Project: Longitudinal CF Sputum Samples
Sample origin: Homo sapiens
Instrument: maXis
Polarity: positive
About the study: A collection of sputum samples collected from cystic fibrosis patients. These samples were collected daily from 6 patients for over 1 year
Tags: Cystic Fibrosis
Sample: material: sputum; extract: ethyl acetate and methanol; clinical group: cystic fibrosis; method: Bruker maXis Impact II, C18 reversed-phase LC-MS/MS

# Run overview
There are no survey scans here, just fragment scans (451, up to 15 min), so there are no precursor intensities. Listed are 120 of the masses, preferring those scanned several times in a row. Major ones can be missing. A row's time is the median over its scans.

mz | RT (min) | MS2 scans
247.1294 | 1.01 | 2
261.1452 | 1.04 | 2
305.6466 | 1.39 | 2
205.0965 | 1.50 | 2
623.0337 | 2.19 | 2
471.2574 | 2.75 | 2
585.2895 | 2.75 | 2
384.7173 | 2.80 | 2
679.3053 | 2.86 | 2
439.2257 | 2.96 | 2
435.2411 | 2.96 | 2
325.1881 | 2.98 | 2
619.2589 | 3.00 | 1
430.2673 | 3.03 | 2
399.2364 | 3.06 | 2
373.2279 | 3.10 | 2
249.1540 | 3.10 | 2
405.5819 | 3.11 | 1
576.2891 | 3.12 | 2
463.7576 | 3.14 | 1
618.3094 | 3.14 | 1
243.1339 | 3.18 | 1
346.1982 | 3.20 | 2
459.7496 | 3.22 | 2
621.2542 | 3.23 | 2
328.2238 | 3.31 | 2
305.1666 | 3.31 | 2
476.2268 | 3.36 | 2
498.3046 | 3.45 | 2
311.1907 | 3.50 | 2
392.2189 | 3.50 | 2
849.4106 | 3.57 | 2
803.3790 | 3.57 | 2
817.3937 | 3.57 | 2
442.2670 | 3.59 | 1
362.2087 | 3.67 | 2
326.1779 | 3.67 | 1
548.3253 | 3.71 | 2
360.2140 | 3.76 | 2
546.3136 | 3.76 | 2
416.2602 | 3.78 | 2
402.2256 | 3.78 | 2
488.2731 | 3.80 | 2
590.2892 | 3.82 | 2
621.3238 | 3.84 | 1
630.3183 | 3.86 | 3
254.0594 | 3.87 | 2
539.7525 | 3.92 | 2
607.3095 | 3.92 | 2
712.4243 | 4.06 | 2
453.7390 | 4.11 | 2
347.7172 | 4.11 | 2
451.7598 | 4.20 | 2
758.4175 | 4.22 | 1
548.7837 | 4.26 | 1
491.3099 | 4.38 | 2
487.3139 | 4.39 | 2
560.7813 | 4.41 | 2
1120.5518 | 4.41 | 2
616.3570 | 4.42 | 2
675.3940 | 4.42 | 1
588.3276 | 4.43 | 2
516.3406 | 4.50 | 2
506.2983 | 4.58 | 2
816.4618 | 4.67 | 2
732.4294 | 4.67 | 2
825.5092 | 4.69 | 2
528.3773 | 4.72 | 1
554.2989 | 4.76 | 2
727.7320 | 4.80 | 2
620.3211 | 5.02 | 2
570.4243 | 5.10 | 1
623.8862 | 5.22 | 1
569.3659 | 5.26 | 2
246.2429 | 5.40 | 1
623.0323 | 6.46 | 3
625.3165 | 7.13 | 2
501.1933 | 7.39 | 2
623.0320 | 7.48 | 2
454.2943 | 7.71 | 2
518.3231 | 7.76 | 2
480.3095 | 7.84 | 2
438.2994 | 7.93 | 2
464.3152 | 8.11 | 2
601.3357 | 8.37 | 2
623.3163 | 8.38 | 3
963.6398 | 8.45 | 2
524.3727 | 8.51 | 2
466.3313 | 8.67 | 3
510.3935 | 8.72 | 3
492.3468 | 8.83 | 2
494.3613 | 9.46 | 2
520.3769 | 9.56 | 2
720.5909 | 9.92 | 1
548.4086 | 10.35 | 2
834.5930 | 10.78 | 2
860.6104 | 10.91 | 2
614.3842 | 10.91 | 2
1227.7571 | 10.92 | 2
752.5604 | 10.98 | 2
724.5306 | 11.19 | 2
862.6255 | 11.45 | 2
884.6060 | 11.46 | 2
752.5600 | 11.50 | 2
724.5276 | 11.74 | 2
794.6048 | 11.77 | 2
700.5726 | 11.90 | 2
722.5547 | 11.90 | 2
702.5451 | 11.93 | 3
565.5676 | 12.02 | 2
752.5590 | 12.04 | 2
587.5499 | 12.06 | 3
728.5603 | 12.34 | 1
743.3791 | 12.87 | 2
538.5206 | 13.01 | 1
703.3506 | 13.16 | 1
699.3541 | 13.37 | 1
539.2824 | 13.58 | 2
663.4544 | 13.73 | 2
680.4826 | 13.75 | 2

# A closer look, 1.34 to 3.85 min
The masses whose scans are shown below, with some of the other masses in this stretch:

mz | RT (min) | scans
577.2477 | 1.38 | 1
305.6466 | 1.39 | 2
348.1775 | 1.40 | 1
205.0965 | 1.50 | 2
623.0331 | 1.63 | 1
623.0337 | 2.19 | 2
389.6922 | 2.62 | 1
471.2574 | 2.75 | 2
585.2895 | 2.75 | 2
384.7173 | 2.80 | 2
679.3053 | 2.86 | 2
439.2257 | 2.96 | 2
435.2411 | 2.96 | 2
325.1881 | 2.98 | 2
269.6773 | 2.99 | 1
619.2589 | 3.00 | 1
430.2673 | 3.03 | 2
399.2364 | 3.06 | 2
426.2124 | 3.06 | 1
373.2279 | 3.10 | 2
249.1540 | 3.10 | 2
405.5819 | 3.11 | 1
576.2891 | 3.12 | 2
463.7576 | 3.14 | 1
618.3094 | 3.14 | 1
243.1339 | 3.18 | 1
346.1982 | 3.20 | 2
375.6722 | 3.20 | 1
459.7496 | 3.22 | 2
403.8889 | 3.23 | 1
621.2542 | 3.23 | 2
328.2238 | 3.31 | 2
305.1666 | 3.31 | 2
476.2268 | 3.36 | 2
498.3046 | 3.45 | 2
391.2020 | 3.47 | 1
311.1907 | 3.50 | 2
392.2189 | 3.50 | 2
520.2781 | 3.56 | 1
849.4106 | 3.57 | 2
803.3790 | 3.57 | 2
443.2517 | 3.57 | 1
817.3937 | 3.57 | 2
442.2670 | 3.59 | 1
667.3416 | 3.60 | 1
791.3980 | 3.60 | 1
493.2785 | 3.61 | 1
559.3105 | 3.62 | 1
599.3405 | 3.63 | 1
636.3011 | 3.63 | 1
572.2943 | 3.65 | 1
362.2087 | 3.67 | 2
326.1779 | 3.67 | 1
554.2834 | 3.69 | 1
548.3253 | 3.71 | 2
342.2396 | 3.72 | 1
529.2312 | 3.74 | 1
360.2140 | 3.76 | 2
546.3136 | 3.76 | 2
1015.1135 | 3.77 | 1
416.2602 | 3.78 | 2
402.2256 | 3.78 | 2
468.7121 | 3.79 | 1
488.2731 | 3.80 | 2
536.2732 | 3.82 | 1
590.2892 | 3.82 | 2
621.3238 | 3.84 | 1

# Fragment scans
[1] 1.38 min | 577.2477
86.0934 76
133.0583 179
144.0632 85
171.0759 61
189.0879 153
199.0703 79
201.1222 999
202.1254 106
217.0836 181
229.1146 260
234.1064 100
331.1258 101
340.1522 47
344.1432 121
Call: Ion C22H37N6O12+, likely [M+H]+ of C22H36N6O12; structure open. Estimated probability 0.99.
Peaks: 171.0759 C7H11N2O3+ | 189.0879 C8H9N6+ | 199.0703 C8H11N2O4+ | 201.1222 C9H17N2O3+ | 217.0836 C11H11N3O2+• | 234.1064 C8H16N3O5+ | 331.1258 C14H21NO8+• | 344.1432 C14H22N3O7+

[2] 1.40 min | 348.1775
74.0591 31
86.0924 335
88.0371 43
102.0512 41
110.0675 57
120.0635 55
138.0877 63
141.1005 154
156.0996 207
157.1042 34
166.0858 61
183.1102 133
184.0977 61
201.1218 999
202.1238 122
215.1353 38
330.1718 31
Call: Ion C14H26N3O7+, likely [M+H]+ of C14H25N3O7; structure open. Estimated probability 0.98.
Peaks: 166.0858 C9H12NO2+ | 201.1218 C9H17N2O3+
Structure candidates for C14H25N3O7 [M+H]+, most likely first: Asp-Leu-Thr, CC(C)CC(NC(=O)C(N)CC(=O)O)C(=O)NC(C(=O)O)C(C)O, p=6% | Asp-Ile-Thr, CCC(C)C(NC(=O)C(N)CC(=O)O)C(=O)NC(C(=O)O)C(C)O, p=6% | something else, p=88%

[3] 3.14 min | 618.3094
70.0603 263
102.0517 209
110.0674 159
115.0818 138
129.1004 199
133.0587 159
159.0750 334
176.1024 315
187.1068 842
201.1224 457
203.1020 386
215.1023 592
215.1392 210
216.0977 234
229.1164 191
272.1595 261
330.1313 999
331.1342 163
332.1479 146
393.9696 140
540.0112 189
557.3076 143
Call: By mass alone: 159.0750 C6H11N2O3+. No confident formula. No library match.

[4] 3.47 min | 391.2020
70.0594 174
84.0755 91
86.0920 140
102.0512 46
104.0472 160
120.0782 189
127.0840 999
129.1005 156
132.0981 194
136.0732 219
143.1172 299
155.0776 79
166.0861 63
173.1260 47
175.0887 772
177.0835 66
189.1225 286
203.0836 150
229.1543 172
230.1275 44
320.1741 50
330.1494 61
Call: Ion C16H31N4O5S+, likely [M+H]+ of C16H30N4O5S; structure open. This scan alone may not settle the call. Estimated probability 0.85.
Peaks: 143.1172 C7H15N2O+ | 166.0861 C9H12NO2+ | 175.0887 C7H15N2OS+ | 189.1225 C8H17N2O3+ | 229.1543 C11H21N2O3+ | 230.1275 C13H16N3O+

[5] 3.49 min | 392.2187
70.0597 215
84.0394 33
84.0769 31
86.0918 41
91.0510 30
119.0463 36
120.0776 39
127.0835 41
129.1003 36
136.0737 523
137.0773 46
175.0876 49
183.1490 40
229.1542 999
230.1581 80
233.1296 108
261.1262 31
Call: [M+H]+ of C20H29N3O5; a weak lead is Tyr-Pro-Ile, CCC(C)C(NC(=O)C1CCCN1C(=O)C(N)Cc1ccc(O)cc1)C(=O)O or something close to it. Estimated probability 0.52.
Peaks: 183.1490 C10H19N2O+ | 229.1542 C11H21N2O3+
Structure candidates for C20H29N3O5 [M+H]+, most likely first: Tyr-Pro-Ile, CCC(C)C(NC(=O)C1CCCN1C(=O)C(N)Cc1ccc(O)cc1)C(=O)O, p=11% | Tyr-Pro-Leu, CC(C)CC(NC(=O)C1CCCN1C(=O)C(N)Cc1ccc(O)cc1)C(=O)O, p=9% | something else, p=80%

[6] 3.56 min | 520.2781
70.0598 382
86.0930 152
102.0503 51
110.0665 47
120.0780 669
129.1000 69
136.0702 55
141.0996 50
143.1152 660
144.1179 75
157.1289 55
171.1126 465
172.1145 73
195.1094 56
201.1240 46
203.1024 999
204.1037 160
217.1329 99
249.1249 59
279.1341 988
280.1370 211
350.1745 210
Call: Ion C25H38N5O7+, likely [M+H]+ of C25H37N5O7; structure open. Estimated probability 0.72.
Peaks: 136.0702 C3H10N3O3+ | 171.1126 C8H15N2O2+ | 203.1024 C8H15N2O4+ | 217.1329 C13H17N2O+ | 279.1341 C17H17N3O+• | 350.1745 C22H24NO3+

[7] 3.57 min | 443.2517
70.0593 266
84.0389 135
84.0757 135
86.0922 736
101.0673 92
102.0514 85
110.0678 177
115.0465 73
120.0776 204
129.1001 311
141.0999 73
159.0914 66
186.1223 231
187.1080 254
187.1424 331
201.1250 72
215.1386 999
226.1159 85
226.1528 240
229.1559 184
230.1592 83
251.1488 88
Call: By mass alone: 159.0914 C10H11N2+. No confident formula. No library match.

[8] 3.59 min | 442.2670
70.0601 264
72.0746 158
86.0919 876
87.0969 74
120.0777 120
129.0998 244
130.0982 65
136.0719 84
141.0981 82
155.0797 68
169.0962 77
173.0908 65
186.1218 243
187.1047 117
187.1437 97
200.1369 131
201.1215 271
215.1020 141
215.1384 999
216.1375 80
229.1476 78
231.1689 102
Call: Tentative composition C20H36N5O6+. Estimated probability 0.58.
Peaks: 136.0719 C3H10N3O3+ | 169.0962 C8H13N2O2+ | 173.0908 C7H13N2O3+ | 187.1437 C9H19N2O2+ | 201.1215 C9H17N2O3+ | 215.1020 C9H15N2O4+ | 215.1384 C10H19N2O3+ | 216.1375 C14H18NO+ | 231.1689 C11H23N2O3+

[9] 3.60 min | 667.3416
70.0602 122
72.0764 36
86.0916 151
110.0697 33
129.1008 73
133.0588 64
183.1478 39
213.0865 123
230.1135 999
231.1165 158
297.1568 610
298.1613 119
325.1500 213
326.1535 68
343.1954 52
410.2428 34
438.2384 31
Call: Tentative composition C29H47N8O10+. Estimated probability 0.54.

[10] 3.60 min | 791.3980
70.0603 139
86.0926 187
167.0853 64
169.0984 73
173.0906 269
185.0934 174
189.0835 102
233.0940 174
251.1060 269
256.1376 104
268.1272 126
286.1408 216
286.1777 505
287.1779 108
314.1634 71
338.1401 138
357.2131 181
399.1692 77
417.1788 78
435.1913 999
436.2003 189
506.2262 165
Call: By mass alone: 173.0906 C7H13N2O3+. No confident formula. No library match.

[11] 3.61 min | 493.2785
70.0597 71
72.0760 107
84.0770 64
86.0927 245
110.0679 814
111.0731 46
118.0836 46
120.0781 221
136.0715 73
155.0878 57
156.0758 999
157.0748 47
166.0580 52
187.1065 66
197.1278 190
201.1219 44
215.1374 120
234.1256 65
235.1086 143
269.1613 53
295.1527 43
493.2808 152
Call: Tentative composition C23H37N6O6+. Estimated probability 0.54.
Peaks: 136.0715 C3H10N3O3+ | 156.0758 C6H10N3O2+ | 157.0748 C10H9N2+ | 187.1065 C8H15N2O3+ | 197.1278 C10H17N2O2+ | 201.1219 C9H17N2O3+ | 215.1374 C10H19N2O3+ | 234.1256 C17H16N+ | 235.1086 C15H13N3+• | 295.1527 C16H23O5+

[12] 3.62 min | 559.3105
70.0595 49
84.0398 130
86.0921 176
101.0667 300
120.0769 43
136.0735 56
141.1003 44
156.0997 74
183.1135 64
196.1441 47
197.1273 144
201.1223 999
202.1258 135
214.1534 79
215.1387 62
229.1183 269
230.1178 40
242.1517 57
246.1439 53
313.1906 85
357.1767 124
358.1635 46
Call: Ion C24H43N6O9+, likely [M+H]+ of C24H42N6O9; structure open. Estimated probability 0.74.
Peaks: 196.1441 C10H18N3O+ | 197.1273 C10H17N2O2+ | 201.1223 C9H17N2O3+ | 214.1534 C10H20N3O2+ | 215.1387 C10H19N2O3+ | 229.1183 C11H13N6+ | 246.1439 C10H20N3O4+

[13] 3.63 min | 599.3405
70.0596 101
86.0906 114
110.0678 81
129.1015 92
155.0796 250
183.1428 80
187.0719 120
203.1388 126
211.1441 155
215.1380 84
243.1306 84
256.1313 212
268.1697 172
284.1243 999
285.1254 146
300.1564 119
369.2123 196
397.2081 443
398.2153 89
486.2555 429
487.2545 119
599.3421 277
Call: Ion C27H47N6O9+, likely [M+H]+ of C27H46N6O9; structure open. Estimated probability 0.78.
Peaks: 155.0796 C5H9N5O+• | 187.0719 C8H7N6+ | 203.1388 C9H19N2O3+ | 211.1441 C11H19N2O2+ | 215.1380 C10H19N2O3+ | 256.1313 C16H18NO2+ | 369.2123 C17H29N4O5+ | 398.2153 C20H32NO7+ | 487.2545 C25H35N4O6+ | 599.3421 C27H47N6O9+ (precursor)

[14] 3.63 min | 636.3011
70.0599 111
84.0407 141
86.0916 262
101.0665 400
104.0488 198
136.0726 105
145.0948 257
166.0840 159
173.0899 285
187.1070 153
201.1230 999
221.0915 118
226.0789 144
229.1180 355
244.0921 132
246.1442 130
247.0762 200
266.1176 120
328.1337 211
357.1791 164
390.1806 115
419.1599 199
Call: Ion C28H42N7O10+, likely [M+H]+ of C28H41N7O10; structure open. Estimated probability 0.90.
Peaks: 104.0488 C7H6N+ | 166.0840 C7H10N4O+• | 187.1070 C8H15N2O3+ | 201.1230 C9H17N2O3+ | 221.0915 C11H13N2O3+ | 266.1176 C17H16NO2+ | 357.1791 C20H25N2O4+ | 390.1806 C11H28N5O10+

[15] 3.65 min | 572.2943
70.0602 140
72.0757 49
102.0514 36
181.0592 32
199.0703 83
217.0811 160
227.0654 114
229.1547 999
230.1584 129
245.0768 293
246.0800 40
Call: The ion is C25H42N5O10+. This scan alone may not settle the call.

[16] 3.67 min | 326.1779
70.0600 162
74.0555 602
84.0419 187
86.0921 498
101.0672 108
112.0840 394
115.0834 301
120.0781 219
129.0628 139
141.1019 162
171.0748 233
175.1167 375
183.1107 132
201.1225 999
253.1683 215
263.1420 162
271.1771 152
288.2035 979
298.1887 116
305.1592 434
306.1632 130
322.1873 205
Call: By mass alone: 171.0748 C7H11N2O3+, 141.1019 C7H13N2O+. No confident formula. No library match.

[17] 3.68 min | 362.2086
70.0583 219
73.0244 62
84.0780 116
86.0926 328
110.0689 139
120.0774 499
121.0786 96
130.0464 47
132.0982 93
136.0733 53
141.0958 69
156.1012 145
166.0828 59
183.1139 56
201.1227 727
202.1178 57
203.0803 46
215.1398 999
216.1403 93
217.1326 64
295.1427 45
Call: [M+H]+ of C19H27N3O4; a weak lead is Phe-Pro-Val, CC(C)C(NC(=O)C1CCCN1C(=O)C(N)Cc1ccccc1)C(=O)O or something close to it. Estimated probability 0.61.
Peaks: 156.1012 C8H14NO2+ | 201.1227 C9H17N2O3+ | 202.1178 C8H16N3O3+ | 203.0803 C11H11N2O2+ | 215.1398 C13H17N3+• | 217.1326 C13H17N2O+ | 295.1427 C18H19N2O2+

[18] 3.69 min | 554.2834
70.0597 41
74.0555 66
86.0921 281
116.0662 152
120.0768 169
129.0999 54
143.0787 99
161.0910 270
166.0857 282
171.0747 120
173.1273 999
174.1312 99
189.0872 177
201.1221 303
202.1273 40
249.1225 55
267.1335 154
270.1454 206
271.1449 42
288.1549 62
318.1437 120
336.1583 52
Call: Ion C25H40N5O9+, likely [M+H]+ of C25H39N5O9; structure open. Estimated probability 0.88.
Peaks: 161.0910 C6H13N2O3+ | 166.0857 C9H12NO2+ | 171.0747 C7H11N2O3+ | 173.1273 C8H17N2O2+ | 201.1221 C9H17N2O3+ | 249.1225 C13H17N2O3+ | 267.1335 C13H19N2O4+ | 288.1549 C12H22N3O5+ | 318.1437 C16H20N3O4+
Structure candidates for C25H39N5O9 [M+H]+, most likely first: CC(C)CC(NC(=O)C(N)CO)C(=O)NC(CO)C(=O)NC(C(=O)NC(Cc1ccccc1)C(=O)O)C(C)O (in silico), p=7% | CCC(C)C(NC(=O)C(N)CO)C(=O)NC(CO)C(=O)NC(C(=O)NC(Cc1ccccc1)C(=O)O)C(C)O (in silico), p=4% | something else, p=89%

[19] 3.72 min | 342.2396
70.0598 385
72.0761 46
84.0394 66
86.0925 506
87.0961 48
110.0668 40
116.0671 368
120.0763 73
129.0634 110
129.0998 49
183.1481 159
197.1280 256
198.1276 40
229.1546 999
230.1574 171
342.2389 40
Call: diprotin A, CCC(C)C(N)C(=O)N1CCCC1C(=O)NC(C(=O)O)C(C)CC or a close isomer (C17H31N3O4, [M+H]+). Much of the strong signal is not assigned to this ion.

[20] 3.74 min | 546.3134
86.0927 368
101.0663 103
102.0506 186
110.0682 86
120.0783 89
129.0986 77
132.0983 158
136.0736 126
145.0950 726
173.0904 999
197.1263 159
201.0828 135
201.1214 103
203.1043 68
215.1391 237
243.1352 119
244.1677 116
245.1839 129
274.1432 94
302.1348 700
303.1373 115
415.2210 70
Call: Tentative composition C24H44N5O9+. Estimated probability 0.65.
Peaks: 136.0736 C6H8N4+• | 173.0904 C7H13N2O3+ | 197.1263 C8H15N5O+• | 243.1352 C14H17N3O+• | 244.1677 C16H22NO+ | 245.1839 C12H25N2O3+ | 274.1432 C16H20NO3+ | 302.1348 C14H22O7+• | 415.2210 C23H31N2O5+

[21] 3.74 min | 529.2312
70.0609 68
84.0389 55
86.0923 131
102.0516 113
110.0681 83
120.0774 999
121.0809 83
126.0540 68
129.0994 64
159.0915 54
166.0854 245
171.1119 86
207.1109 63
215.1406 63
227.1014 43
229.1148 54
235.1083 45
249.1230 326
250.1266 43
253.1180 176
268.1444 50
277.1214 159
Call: Ion C26H33N4O8+, likely [M+H]+ of C26H32N4O8; structure open. Estimated probability 0.91.
Peaks: 126.0540 C6H8NO2+ | 159.0915 C10H11N2+ | 166.0854 C9H12NO2+ | 171.1119 C8H15N2O2+ | 207.1109 C11H15N2O2+ | 227.1014 C10H15N2O4+ | 249.1230 C13H17N2O3+ | 253.1180 C12H17N2O4+ | 277.1214 C19H17O2+

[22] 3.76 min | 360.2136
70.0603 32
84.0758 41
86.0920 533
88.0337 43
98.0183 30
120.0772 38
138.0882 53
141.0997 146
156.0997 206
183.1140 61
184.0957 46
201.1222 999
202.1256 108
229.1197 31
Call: Ion C16H30N3O6+, likely [M+H]+ of C16H29N3O6; structure open. This scan alone may not settle the call. Estimated probability 0.90.
Peaks: 184.0957 C9H14NO3+ | 201.1222 C9H17N2O3+

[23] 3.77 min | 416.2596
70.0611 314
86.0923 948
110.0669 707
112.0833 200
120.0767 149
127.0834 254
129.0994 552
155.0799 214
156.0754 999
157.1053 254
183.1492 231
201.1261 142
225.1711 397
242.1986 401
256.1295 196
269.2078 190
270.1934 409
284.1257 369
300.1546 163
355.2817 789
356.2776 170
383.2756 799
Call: By mass alone: 156.0754 C6H10N3O2+. No confident formula. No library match.

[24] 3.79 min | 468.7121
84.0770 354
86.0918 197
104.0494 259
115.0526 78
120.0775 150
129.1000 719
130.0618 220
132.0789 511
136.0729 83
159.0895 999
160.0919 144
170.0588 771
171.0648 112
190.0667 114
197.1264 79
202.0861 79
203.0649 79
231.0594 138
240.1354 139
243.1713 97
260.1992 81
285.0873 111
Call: By mass alone: 104.0494 C7H6N+. No confident formula. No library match.

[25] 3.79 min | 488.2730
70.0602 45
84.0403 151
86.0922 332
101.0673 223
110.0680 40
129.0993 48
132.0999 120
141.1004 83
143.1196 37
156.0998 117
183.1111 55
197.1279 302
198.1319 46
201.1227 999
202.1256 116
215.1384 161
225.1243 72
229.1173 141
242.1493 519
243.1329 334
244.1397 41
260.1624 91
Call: The ion is C21H38N5O8+. Estimated probability 0.94.
Peaks: 183.1111 C9H15N2O2+ | 197.1279 C10H17N2O2+ | 201.1227 C9H17N2O3+ | 215.1384 C10H19N2O3+ | 229.1173 C10H17N2O4+ | 242.1493 C11H20N3O3+ | 243.1329 C11H19N2O4+ | 244.1397 C9H18N5O3+ | 260.1624 C16H22NO2+

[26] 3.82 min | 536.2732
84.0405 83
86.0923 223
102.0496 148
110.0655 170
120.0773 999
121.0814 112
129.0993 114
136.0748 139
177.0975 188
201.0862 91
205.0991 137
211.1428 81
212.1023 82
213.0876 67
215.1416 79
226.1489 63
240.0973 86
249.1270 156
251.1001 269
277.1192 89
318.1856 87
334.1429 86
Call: Ion C25H38N5O8+, likely [M+H]+ of C25H37N5O8; structure open. Estimated probability 0.76.
Peaks: 136.0748 C8H10NO+ | 177.0975 C5H13N4O3+ | 201.0862 C8H13N2O4+ | 211.1428 C11H19N2O2+ | 212.1023 C9H14N3O3+ | 215.1416 C15H19O+ | 226.1489 C6H20N5O4+ | 240.0973 C10H14N3O4+ | 249.1270 C18H17O+ | 251.1001 C10H13N5O3+•

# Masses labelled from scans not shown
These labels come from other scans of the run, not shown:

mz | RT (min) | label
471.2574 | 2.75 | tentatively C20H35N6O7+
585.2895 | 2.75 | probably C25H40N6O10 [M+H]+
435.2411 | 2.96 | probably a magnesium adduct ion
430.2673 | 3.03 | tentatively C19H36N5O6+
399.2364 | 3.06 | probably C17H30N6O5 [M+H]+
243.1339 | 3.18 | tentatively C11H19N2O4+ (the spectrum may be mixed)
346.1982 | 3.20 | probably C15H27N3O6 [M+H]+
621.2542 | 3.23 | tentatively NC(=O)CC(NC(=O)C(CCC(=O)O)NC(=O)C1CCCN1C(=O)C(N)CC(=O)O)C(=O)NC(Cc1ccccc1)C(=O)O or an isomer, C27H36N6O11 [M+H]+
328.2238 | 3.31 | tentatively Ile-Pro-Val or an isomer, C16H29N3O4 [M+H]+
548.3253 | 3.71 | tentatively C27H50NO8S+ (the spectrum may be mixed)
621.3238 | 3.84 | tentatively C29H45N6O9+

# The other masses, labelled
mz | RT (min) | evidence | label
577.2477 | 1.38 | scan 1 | probably C22H36N6O12 [M+H]+
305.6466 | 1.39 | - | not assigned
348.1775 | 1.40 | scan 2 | probably C14H25N3O7 [M+H]+
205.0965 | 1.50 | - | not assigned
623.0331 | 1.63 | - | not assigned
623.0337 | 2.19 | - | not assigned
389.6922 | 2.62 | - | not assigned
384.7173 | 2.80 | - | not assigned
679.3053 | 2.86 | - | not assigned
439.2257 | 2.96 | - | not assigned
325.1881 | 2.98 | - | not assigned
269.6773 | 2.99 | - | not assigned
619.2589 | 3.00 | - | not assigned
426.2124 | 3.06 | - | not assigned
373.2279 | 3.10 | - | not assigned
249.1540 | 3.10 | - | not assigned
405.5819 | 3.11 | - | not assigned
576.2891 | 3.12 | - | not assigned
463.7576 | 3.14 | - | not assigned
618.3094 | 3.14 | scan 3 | not assigned
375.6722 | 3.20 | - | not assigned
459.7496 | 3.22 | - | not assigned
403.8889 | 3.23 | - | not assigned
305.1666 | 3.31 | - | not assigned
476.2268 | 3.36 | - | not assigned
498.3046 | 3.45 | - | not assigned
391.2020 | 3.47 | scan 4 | probably C16H30N4O5S [M+H]+
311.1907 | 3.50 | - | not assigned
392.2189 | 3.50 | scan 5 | tentatively Tyr-Pro-Ile or an isomer, C20H29N3O5 [M+H]+
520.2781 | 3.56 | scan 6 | probably C25H37N5O7 [M+H]+
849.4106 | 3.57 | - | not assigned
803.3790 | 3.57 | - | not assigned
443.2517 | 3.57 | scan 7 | not assigned
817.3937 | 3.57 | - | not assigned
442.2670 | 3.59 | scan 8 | tentatively C20H36N5O6+
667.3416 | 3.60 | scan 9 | tentatively C29H47N8O10+
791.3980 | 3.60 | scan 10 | not assigned
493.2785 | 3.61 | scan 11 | tentatively C23H37N6O6+
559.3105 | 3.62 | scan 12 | probably C24H42N6O9 [M+H]+
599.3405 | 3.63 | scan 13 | probably C27H46N6O9 [M+H]+
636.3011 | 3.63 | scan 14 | probably C28H41N7O10 [M+H]+
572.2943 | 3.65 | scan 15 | probably C25H42N5O10+
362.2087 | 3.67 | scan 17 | tentatively Phe-Pro-Val or an isomer, C19H27N3O4 [M+H]+
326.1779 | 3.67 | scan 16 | not assigned
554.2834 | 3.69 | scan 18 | probably C25H39N5O9 [M+H]+
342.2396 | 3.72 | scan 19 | likely diprotin A or an isomer, C17H31N3O4 [M+H]+ (the spectrum may be mixed)
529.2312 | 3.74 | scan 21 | probably C26H32N4O8 [M+H]+
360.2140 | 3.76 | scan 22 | probably C16H29N3O6 [M+H]+
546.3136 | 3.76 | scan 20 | tentatively C24H44N5O9+
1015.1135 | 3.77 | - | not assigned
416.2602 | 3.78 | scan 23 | not assigned
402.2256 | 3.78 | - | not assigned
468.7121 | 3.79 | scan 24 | not assigned
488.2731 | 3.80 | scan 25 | C21H38N5O8+
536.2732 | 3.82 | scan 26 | probably C25H37N5O8 [M+H]+
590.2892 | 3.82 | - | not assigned